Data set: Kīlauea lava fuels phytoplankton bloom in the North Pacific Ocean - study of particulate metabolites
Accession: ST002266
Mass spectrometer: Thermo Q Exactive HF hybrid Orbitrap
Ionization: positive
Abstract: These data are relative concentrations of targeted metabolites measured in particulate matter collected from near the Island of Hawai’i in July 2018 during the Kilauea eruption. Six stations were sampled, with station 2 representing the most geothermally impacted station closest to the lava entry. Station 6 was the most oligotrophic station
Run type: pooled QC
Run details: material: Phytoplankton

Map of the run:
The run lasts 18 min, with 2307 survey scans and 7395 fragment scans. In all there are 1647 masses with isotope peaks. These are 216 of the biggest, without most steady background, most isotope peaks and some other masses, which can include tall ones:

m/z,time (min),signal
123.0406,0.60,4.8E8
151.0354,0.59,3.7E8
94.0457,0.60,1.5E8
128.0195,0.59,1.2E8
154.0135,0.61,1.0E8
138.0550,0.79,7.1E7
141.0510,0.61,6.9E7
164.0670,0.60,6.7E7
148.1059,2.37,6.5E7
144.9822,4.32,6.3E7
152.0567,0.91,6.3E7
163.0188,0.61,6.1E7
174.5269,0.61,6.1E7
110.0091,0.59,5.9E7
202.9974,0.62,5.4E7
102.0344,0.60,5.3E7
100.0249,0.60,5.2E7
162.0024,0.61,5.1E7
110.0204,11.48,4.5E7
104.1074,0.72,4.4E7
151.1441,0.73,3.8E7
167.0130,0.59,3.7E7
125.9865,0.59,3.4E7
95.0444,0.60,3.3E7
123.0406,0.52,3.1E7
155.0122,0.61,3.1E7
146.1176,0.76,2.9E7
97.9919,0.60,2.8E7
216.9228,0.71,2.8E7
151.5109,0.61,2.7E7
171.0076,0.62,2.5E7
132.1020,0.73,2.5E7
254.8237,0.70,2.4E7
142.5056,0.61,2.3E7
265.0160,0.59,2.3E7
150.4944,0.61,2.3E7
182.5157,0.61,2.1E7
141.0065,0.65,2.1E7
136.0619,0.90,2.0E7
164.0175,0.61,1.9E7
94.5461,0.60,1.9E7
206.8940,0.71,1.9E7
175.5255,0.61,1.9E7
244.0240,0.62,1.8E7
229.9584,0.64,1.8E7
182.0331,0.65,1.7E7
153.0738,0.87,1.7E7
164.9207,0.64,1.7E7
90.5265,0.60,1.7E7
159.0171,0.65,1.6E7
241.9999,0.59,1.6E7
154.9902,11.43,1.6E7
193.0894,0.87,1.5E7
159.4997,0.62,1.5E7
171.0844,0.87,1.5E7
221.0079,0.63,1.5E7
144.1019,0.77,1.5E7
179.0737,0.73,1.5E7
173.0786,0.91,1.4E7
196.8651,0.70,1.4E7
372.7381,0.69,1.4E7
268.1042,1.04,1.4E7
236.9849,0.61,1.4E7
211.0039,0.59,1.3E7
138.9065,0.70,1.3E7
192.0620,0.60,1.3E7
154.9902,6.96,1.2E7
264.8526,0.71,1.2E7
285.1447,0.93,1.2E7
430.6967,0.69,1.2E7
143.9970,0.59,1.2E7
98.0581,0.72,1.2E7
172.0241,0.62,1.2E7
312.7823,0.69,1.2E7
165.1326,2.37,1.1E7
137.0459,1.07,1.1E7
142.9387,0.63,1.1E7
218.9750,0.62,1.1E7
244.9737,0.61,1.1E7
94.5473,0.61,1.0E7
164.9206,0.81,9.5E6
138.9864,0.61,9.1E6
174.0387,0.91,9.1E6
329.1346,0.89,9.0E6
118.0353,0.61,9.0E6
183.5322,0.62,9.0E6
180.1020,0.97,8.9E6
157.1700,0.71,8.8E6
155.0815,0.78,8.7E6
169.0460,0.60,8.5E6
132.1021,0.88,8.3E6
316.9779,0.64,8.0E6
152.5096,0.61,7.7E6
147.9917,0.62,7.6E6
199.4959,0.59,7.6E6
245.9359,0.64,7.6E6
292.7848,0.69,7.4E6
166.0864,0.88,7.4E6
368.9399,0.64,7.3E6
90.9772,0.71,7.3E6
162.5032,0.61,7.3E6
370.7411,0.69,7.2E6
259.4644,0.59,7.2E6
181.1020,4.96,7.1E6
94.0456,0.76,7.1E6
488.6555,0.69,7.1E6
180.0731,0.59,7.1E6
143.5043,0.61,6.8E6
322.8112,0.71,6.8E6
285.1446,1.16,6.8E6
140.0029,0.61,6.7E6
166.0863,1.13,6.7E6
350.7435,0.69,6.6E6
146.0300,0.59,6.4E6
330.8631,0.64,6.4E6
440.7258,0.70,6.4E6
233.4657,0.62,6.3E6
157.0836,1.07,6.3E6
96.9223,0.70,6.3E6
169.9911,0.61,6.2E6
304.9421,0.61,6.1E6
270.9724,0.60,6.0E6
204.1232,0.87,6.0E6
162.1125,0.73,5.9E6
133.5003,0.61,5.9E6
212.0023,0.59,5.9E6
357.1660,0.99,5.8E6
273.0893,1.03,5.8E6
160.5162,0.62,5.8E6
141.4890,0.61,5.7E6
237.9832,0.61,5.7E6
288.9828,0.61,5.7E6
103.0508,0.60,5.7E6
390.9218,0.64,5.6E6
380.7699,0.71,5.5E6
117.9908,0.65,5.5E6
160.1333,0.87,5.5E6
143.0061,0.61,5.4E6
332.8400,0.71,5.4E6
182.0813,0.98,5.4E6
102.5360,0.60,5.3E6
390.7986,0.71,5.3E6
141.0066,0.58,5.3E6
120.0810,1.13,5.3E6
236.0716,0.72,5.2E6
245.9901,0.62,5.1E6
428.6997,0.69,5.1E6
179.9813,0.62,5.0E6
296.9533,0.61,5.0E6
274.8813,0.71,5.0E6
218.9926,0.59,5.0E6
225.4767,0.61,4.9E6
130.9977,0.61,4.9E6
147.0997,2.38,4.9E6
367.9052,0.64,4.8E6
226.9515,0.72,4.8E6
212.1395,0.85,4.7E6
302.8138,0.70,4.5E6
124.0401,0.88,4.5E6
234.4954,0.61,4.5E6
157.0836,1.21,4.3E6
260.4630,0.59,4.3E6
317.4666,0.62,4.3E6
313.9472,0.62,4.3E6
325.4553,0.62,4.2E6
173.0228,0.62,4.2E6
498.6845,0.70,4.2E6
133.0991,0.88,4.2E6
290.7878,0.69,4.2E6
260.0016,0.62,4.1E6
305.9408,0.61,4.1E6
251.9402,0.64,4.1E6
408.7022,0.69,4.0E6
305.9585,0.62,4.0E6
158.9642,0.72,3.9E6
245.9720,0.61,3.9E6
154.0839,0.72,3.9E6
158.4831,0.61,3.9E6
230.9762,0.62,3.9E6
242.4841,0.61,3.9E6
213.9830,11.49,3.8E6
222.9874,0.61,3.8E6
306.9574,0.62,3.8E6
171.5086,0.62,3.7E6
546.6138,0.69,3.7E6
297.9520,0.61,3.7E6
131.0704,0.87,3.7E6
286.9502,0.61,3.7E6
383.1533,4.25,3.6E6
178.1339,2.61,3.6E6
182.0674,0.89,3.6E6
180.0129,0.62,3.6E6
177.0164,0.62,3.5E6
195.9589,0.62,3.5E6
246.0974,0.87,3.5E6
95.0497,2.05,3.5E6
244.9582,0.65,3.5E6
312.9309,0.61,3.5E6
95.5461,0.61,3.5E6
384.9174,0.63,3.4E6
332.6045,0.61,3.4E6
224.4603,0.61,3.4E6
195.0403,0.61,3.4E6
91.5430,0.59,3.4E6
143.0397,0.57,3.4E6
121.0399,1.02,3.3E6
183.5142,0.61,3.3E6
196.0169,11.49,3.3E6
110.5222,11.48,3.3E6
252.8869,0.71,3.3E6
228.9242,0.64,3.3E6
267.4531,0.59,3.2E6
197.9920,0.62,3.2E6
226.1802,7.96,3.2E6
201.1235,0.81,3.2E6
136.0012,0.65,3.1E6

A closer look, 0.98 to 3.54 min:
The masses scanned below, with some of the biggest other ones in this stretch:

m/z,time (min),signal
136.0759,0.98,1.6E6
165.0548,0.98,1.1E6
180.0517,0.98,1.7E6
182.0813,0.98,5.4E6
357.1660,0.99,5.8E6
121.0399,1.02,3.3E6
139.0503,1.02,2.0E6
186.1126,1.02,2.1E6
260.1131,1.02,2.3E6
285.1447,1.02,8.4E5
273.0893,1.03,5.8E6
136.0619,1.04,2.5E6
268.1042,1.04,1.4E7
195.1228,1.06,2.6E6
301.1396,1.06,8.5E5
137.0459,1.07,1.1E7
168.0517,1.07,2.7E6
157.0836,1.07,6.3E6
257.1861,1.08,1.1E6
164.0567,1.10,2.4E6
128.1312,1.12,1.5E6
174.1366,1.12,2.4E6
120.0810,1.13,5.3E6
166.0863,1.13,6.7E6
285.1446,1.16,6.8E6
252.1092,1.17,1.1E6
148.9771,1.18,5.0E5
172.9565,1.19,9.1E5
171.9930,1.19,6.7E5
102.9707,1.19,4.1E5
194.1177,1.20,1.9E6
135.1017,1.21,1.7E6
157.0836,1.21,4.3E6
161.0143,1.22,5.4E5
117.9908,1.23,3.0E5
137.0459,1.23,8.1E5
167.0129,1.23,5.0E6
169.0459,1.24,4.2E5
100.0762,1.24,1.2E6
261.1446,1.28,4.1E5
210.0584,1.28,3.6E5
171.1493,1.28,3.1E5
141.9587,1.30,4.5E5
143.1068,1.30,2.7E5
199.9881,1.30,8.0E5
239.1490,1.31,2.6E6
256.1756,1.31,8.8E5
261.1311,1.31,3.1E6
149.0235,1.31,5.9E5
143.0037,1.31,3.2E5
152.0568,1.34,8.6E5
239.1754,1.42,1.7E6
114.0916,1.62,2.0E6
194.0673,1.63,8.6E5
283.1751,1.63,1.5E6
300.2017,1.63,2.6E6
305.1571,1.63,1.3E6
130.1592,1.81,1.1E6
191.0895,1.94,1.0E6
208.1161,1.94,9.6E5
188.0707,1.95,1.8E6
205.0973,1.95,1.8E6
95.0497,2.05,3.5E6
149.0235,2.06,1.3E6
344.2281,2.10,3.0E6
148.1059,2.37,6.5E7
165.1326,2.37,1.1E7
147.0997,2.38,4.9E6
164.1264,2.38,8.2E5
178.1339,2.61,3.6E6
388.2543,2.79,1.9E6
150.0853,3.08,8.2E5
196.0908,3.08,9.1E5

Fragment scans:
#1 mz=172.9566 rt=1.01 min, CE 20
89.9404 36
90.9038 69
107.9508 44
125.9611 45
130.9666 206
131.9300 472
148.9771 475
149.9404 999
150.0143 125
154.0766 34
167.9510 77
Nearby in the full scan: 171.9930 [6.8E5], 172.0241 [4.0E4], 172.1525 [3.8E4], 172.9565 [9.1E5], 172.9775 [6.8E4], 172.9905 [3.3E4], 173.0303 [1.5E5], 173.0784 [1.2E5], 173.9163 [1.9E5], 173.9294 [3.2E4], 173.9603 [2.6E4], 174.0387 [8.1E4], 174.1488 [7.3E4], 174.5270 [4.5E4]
Likely inorganic or metal-containing ion.

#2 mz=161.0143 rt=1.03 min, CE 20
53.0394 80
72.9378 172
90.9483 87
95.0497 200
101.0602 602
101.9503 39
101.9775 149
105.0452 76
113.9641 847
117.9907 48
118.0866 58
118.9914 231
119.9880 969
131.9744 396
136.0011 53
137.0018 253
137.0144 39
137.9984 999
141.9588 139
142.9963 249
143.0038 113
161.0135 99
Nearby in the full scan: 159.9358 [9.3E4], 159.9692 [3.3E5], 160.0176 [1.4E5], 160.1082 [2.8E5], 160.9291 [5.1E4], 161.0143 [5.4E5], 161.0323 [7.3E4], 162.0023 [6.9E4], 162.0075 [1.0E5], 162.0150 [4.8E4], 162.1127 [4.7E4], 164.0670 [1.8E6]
Likely chromium adduct ion: CrC3H11NO3+.

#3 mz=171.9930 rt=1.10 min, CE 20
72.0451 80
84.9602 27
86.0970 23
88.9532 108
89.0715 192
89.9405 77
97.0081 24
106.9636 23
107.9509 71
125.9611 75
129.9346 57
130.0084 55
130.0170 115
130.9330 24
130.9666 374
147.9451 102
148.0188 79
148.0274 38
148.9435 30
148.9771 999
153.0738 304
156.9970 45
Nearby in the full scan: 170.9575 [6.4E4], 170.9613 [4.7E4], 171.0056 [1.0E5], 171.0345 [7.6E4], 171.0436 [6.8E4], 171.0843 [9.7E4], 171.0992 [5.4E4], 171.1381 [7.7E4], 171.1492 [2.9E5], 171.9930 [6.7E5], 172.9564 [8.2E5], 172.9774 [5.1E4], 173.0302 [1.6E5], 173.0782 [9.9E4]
Likely inorganic or metal-containing ion.

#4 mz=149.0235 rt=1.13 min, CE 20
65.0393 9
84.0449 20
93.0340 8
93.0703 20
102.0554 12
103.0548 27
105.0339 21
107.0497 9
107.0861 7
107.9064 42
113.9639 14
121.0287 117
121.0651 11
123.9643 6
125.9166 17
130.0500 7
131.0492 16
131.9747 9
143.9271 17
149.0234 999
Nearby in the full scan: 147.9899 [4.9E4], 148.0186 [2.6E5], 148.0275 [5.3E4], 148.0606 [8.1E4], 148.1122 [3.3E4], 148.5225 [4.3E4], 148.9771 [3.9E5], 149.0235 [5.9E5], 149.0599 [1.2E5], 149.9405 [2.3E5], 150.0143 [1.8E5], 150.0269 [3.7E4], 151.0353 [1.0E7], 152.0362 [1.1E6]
Composition C8H5O3+; not identified further. The spectrum may be mixed.

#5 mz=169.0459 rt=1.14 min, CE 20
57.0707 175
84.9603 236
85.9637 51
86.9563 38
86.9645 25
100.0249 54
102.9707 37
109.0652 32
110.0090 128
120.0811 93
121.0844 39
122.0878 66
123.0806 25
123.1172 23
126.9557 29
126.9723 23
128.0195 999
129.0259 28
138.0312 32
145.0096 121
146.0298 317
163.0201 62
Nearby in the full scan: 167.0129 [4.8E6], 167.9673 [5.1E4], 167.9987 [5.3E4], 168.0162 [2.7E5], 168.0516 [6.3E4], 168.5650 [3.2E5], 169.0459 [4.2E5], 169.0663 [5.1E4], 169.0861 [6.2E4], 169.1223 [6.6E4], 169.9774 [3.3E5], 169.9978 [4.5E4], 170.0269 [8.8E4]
Likely magnesium adduct ion: MgC5H9N2O3+. The spectrum may be mixed.

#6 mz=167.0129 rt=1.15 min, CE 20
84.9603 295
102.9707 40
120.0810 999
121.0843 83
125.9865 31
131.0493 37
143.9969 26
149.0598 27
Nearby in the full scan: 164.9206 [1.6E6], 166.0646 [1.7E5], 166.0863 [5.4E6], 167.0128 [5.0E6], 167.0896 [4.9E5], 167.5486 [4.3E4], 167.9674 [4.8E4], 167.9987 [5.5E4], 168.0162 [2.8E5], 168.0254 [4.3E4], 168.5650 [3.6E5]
Likely calcium adduct ion: CaC5H7N2O2+. This scan alone may not settle the call.

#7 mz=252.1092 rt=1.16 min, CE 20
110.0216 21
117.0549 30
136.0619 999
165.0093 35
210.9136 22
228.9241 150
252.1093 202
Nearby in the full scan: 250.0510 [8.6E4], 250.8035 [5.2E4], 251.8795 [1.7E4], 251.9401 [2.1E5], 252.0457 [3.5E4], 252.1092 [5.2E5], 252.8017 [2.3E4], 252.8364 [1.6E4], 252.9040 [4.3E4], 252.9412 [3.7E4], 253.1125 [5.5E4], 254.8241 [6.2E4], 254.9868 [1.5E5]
Tentatively Deoxyadenosine, Nc1ncnc2c1ncn2C1CC(O)C(CO)O1 or a related isomer (C10H13N5O3, [M+H]+).
Assigned peaks: 252.1093 = C10H14N5O3+ precursor; 136.0619 = C5H6N5+
Chance of each structure for C10H13N5O3 [M+H]+: Deoxyadenosine, Nc1ncnc2c1ncn2C1CC(O)C(CO)O1 (0.20); other (0.80)

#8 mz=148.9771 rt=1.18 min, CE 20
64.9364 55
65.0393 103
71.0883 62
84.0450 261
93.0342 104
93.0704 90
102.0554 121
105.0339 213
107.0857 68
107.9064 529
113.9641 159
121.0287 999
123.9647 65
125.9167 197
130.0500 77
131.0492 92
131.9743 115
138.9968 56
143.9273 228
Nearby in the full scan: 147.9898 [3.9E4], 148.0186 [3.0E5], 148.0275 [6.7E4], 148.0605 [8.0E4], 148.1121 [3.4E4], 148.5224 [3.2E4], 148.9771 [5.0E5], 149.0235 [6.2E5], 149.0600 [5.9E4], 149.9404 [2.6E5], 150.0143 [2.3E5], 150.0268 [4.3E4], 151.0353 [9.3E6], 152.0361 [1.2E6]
Unknown. The spectrum may be mixed.

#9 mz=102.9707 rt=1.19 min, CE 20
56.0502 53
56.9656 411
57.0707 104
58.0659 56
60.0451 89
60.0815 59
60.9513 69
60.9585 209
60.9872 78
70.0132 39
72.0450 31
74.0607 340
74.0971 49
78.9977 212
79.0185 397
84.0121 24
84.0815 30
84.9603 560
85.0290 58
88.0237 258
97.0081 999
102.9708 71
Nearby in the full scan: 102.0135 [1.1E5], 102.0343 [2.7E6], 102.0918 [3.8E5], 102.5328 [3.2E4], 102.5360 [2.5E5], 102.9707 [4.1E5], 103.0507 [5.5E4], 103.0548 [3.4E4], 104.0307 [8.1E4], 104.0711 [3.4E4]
Precursor loses H2O to 84.9603, CH2O2 to 56.9656. The spectrum may be mixed.

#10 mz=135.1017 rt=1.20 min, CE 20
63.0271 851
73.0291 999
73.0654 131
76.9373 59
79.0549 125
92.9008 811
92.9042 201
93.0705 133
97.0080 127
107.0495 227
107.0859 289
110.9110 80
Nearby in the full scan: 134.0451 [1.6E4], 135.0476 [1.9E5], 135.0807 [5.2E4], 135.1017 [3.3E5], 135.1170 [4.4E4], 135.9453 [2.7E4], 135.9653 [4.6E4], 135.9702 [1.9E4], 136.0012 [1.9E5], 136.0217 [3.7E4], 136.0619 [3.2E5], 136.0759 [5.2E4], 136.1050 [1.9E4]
Likely formula C6H14O3 ([M+H]+, ion C6H15O3+).

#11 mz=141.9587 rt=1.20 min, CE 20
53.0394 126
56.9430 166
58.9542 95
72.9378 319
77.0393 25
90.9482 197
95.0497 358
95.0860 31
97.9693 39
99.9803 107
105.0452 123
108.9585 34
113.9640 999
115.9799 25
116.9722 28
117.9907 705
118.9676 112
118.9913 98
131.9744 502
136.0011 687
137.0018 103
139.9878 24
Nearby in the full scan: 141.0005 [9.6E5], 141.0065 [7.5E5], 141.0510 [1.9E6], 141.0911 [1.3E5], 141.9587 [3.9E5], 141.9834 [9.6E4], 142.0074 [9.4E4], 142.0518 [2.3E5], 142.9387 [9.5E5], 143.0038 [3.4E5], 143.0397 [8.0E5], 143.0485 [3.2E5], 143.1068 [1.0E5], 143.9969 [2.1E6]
Likely iron adduct ion: FeC3H4NO2+. This scan alone may not settle the call. The spectrum may be mixed.

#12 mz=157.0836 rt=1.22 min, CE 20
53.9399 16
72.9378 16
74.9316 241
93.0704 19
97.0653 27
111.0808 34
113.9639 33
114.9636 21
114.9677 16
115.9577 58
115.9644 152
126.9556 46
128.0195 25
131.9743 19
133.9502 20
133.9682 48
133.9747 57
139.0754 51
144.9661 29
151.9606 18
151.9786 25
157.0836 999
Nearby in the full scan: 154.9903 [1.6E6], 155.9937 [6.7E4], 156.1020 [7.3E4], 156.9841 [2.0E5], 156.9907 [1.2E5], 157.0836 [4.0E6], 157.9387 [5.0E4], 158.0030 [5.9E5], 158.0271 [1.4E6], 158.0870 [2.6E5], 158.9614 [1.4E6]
Appears at about the same time as scan 10, and the two masses fit one molecule, C6H14O3, as [M+H]+ there and [M+Na]+ here. The ion is then C6H14NaO3+.

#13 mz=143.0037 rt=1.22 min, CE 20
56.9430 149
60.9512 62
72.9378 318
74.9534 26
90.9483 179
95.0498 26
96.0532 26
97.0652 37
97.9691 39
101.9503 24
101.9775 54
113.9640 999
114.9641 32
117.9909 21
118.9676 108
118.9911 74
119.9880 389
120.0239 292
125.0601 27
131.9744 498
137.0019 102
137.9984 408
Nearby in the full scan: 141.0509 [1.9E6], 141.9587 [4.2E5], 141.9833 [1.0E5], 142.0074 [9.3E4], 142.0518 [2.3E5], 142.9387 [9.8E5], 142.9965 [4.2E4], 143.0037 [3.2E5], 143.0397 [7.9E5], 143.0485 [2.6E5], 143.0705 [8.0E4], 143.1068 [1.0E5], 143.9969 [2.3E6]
Likely inorganic or metal-containing ion. The spectrum may be mixed.

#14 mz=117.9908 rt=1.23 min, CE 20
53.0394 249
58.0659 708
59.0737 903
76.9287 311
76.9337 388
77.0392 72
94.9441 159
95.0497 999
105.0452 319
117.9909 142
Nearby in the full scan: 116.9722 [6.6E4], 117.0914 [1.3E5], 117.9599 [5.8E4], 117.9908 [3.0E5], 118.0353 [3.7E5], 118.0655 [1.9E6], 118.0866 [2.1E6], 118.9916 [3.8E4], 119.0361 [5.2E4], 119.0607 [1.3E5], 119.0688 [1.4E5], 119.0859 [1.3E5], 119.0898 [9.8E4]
Not annotated. The spectrum may be mixed.

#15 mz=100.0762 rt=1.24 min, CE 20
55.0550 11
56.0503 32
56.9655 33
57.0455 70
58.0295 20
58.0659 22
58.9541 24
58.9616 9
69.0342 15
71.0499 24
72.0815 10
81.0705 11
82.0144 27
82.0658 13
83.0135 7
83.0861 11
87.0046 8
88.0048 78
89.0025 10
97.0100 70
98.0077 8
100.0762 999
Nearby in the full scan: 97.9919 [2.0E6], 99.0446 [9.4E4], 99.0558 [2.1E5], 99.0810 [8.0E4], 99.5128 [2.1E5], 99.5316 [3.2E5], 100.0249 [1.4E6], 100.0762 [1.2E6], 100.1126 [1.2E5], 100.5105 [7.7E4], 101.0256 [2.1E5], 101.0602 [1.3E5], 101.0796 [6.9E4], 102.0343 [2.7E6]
Unassigned. The spectrum may be mixed.

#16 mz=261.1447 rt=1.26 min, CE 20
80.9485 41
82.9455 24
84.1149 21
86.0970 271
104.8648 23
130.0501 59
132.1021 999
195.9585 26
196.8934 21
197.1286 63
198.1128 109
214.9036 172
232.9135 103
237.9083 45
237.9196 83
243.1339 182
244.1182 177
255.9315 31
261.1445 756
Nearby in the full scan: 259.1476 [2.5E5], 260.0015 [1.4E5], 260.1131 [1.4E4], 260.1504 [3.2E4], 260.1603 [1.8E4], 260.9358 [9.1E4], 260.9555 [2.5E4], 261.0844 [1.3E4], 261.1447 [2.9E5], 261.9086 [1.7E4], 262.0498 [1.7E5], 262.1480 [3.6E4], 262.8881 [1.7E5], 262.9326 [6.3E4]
Tentatively 2-[[(4S)-4-amino-4-carboxybutanoyl]amino]hexanoic acid, CCCCC(NC(=O)CCC(N)C(=O)O)C(=O)O or a related isomer (C11H20N2O5, [M+H]+).
Assigned peaks: 261.1445 = C11H21N2O5+ precursor; 244.1182 = C11H18NO5+ loss of NH3; 243.1339 = C11H19N2O4+ loss of H2O; 198.1128 = C10H16NO3+ loss of CH5NO2; 197.1286 = C10H17N2O2+ loss of CH2O2 + H2O; 132.1021 = C6H14NO2+; 130.0501 = C5H8NO3+; 86.0970 = C5H12N+

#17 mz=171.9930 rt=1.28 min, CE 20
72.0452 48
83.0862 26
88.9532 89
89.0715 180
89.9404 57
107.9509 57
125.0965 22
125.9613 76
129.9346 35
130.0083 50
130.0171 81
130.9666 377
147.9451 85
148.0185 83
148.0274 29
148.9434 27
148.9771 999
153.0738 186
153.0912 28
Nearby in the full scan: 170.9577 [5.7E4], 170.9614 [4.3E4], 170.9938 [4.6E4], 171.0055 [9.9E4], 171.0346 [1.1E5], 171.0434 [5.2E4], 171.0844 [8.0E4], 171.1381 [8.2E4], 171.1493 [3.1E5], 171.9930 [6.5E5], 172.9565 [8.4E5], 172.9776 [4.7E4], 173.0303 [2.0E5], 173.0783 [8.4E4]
Likely inorganic or metal-containing ion.

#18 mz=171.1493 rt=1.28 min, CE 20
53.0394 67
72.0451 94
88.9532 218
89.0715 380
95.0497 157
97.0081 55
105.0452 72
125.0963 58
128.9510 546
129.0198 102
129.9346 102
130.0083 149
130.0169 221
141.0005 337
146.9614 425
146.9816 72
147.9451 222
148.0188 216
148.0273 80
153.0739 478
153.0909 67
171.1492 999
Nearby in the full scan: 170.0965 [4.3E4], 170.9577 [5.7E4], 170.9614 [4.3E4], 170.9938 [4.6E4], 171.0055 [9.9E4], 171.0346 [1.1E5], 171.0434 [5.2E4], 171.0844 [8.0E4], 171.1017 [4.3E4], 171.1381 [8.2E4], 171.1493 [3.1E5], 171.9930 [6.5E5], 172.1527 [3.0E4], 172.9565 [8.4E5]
Ion formula probably C9H19N2O+. The call may need more than this one scan. Much of the strong signal is not assigned to this ion. The spectrum may be mixed.

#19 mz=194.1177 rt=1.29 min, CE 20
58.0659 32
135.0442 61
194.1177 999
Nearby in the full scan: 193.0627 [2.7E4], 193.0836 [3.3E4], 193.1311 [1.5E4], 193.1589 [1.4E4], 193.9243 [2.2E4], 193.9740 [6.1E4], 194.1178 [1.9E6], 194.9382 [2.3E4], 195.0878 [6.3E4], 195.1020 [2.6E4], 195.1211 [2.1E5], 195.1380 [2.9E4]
Tentatively (4-carboxyphenyl)methyl-trimethylazanium, C[N+](C)(C)Cc1ccc(C(=O)O)cc1 (C11H16NO2, [M]+).
Assigned peaks: 194.1177 = C11H16NO2+ precursor; 135.0442 = C8H7O2+ loss of C3H9N; 58.0659 = C3H8N+
Chance of each structure for C11H16NO2 [M]+: (4-carboxyphenyl)methyl-trimethylazanium, C[N+](C)(C)Cc1ccc(C(=O)O)cc1 (0.58); (3-carboxyphenyl)methyl-trimethylazanium, C[N+](C)(C)Cc1cccc(C(=O)O)c1 (0.06); other (0.36)

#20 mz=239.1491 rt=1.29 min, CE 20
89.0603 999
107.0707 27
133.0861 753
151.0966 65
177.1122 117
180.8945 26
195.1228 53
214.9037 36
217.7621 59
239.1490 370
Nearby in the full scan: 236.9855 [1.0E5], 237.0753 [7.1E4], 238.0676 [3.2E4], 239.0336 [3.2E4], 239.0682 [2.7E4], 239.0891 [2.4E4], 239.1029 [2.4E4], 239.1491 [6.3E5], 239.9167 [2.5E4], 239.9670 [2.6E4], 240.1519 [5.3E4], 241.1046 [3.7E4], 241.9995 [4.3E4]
Composition C10H23O6+; not identified further. Likely class: Organooxygen compounds.
Assigned peaks: 239.1490 = C10H23O6+ precursor; 195.1228 = C8H19O5+ loss of C2H4O; 177.1122 = C8H17O4+ loss of C2H6O2; 151.0966 = C6H15O4+ loss of C4H8O2; 133.0861 = C6H13O3+; 89.0603 = C4H9O2+

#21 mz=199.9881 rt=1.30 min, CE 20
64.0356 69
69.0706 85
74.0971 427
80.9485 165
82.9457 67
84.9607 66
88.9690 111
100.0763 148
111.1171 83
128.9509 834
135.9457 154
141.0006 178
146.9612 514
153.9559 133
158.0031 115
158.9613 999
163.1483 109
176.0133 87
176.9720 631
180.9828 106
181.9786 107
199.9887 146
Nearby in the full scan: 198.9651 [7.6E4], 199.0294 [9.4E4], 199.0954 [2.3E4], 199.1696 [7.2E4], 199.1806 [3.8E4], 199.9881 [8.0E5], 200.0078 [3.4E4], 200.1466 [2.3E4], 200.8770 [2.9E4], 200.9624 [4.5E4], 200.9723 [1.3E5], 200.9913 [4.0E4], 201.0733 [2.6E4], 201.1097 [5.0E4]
Likely inorganic or metal-containing ion.

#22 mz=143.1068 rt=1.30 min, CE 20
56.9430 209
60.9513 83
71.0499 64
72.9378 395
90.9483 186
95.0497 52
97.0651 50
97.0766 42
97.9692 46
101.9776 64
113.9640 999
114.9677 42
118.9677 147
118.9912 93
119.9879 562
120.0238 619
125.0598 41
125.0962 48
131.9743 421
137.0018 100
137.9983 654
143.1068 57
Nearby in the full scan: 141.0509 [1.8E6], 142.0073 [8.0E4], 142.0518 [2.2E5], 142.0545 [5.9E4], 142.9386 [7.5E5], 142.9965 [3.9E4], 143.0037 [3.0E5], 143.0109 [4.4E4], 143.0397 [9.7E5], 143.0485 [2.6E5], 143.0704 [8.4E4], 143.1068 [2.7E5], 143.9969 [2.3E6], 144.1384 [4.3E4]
Ion formula probably C8H15O2+. Much of the strong signal is not assigned to this ion. The spectrum may be mixed.

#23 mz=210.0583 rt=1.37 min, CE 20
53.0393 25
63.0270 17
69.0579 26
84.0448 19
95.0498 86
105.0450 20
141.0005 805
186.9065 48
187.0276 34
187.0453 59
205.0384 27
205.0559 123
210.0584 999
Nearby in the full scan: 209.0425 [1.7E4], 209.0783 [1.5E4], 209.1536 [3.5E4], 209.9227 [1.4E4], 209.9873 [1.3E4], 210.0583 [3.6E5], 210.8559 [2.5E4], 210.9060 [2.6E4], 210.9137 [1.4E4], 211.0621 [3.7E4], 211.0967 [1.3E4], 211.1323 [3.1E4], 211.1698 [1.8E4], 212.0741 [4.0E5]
Composition C10H12NO2S+; not identified further. Likely class: Benzene and substituted derivatives.
Assigned peaks: 210.0584 = C10H12NO2S+ precursor; 141.0005 = C6H5O2S+ loss of C4H7N; 95.0498 = C6H7O+

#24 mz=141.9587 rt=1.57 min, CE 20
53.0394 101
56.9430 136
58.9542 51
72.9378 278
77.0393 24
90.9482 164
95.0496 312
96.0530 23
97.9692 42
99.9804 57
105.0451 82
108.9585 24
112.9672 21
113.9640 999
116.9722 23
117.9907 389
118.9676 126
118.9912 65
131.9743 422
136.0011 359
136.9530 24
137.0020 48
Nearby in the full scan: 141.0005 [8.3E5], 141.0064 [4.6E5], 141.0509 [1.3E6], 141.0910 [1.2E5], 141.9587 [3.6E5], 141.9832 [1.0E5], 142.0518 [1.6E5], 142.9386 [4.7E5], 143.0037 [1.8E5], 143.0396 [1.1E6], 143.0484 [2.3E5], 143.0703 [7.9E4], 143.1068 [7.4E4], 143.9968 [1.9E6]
Likely iron adduct ion: FeC3H4NO2+. This scan alone may not settle the call. The spectrum may be mixed.

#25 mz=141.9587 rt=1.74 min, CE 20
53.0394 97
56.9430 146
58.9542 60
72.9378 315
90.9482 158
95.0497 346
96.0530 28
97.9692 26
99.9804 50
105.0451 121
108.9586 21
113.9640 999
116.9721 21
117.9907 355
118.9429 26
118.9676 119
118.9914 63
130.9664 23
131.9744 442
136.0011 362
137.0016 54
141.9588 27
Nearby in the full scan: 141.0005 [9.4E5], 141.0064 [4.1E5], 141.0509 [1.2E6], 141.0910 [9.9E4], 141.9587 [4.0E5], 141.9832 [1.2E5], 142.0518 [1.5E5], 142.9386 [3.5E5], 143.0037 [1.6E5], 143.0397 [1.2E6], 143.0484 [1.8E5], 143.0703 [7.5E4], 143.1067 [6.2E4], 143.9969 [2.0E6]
Likely inorganic or metal-containing ion. The spectrum may be mixed.

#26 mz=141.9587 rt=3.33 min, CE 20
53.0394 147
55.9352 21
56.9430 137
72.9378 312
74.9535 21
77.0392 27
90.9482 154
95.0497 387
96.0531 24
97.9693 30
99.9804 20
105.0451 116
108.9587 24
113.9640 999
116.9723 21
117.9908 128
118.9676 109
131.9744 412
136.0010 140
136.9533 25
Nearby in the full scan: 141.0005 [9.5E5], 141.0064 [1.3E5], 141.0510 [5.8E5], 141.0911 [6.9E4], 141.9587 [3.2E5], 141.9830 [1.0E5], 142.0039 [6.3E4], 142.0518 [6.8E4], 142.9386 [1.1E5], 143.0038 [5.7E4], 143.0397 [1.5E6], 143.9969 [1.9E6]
Likely inorganic or metal-containing ion.

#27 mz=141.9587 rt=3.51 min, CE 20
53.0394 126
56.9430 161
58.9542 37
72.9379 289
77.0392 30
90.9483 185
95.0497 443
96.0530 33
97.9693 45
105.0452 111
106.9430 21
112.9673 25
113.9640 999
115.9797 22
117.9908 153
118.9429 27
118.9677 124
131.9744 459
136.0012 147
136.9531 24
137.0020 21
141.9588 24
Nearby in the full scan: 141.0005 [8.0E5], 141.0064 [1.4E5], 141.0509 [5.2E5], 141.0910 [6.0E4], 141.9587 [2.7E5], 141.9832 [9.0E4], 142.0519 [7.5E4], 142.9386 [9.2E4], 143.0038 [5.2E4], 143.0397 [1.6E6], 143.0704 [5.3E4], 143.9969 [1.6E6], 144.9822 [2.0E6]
Likely inorganic or metal-containing ion. The spectrum may be mixed.

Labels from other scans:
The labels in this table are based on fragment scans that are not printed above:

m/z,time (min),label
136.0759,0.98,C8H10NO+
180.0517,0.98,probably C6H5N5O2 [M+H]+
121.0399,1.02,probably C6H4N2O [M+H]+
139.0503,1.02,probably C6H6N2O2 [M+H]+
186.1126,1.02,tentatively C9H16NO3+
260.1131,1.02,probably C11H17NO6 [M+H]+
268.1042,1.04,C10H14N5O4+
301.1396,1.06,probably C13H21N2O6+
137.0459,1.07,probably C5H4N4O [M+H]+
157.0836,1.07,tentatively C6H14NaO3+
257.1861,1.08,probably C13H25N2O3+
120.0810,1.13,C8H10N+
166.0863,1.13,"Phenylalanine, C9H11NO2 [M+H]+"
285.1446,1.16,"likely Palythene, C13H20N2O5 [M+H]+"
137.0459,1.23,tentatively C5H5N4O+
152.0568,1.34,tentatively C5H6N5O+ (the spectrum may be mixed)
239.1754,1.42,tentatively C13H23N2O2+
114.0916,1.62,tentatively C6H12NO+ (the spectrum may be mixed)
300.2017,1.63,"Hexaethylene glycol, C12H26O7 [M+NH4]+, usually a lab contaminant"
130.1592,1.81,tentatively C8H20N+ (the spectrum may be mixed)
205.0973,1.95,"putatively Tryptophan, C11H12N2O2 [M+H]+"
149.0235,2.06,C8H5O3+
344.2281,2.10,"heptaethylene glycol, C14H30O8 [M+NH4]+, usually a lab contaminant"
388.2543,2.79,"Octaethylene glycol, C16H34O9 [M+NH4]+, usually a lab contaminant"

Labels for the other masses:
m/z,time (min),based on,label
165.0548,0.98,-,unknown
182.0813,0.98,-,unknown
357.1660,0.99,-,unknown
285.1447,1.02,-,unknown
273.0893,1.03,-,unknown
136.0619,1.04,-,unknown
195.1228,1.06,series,"probably a PEG-type polymer or detergent, in a series with steps of C2H4O"
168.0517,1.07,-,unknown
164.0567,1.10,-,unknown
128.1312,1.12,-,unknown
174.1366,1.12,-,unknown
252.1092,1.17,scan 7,"tentatively Deoxyadenosine or an isomer, C10H13N5O3 [M+H]+"
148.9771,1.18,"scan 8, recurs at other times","unknown (perhaps background, or a peak's tail)"
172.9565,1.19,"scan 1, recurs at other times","probably an inorganic or metal-containing ion (perhaps background, or a peak's tail)"
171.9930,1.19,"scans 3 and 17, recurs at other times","probably an inorganic or metal-containing ion (perhaps background, or a peak's tail)"
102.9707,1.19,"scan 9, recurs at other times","unknown (perhaps background, or a peak's tail)"
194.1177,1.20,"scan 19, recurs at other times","tentatively (4-carboxyphenyl)methyl-trimethylazanium, C11H16NO2 [M]+, usually a lab contaminant (perhaps background, or a peak's tail)"
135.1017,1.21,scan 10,probably C6H14O3 [M+H]+
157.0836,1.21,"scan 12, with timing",probably [M+Na]+ of the molecule that gives 135.1017 (C6H14O3)
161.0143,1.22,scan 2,probably a chromium adduct ion
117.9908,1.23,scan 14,unknown
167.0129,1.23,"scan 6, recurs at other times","probably a calcium adduct ion (perhaps background, or a peak's tail)"
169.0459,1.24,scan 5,probably a magnesium adduct ion
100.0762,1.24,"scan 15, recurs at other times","unknown (perhaps background, or a peak's tail)"
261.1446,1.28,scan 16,"tentatively 2-[[(4S)-4-amino-4-carboxybutanoyl]amino]hexanoic acid or an isomer, C11H20N2O5 [M+H]+"
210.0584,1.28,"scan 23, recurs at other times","C10H12NO2S+ (perhaps background, or a peak's tail)"
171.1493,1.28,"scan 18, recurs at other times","tentatively C9H19N2O+ (the spectrum may be mixed) (perhaps background, or a peak's tail)"
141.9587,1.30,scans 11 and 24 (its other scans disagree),probably an iron adduct ion
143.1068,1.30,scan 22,tentatively C8H15O2+ (the spectrum may be mixed)
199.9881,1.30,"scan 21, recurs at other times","probably an inorganic or metal-containing ion (perhaps background, or a peak's tail)"
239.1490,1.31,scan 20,"C10H23O6+, which with 261.1311 and 256.1756 fits [M+H]+ of C10H22O6, in a PEG-type series, so probably a contaminant"
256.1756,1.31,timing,"probably [M+NH4]+ of the molecule that gives 239.1490 (C10H22O6), in a PEG-type series, so probably a contaminant"
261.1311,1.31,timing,"probably [M+Na]+ of the molecule that gives 239.1490 (C10H22O6), in a PEG-type series, so probably a contaminant"
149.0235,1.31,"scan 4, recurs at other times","probably C8H5O3+ (the spectrum may be mixed) (perhaps background, or a peak's tail)"
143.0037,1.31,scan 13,probably an inorganic or metal-containing ion
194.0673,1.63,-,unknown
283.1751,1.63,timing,"probably [M+H]+ of the molecule that gives 300.2017 (Hexaethylene glycol), usually a lab contaminant"
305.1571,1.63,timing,"probably [M+Na]+ of the molecule that gives 300.2017 (Hexaethylene glycol), usually a lab contaminant"
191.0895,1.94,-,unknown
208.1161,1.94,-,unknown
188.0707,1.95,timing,probably [M+H-NH3]+ of the molecule that gives 205.0973 (putatively Tryptophan)
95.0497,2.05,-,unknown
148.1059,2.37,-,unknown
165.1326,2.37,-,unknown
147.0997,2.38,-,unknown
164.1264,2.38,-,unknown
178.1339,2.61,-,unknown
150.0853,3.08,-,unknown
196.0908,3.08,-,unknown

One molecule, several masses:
- At 1.21 min, 2 masses probably come from one molecule, C6H14O3: 135.1017 [M+H]+ and 157.0836 [M+Na]+.
- At 1.31 min, 3 masses probably come from one molecule, C10H22O6, in a PEG-type series, so probably a contaminant: 239.1490 [M+H]+, 261.1311 [M+Na]+ and 256.1756 [M+NH4]+.
- At 1.63 min, 3 masses probably come from one molecule, Hexaethylene glycol (C12H26O7), usually a lab contaminant: 300.2017 [M+NH4]+, 283.1751 [M+H]+ and 305.1571 [M+Na]+.
- At 1.95 min, 2 masses probably come from one molecule, putatively Tryptophan (C11H12N2O2): 205.0973 [M+H]+ and 188.0707 [M+H-NH3]+.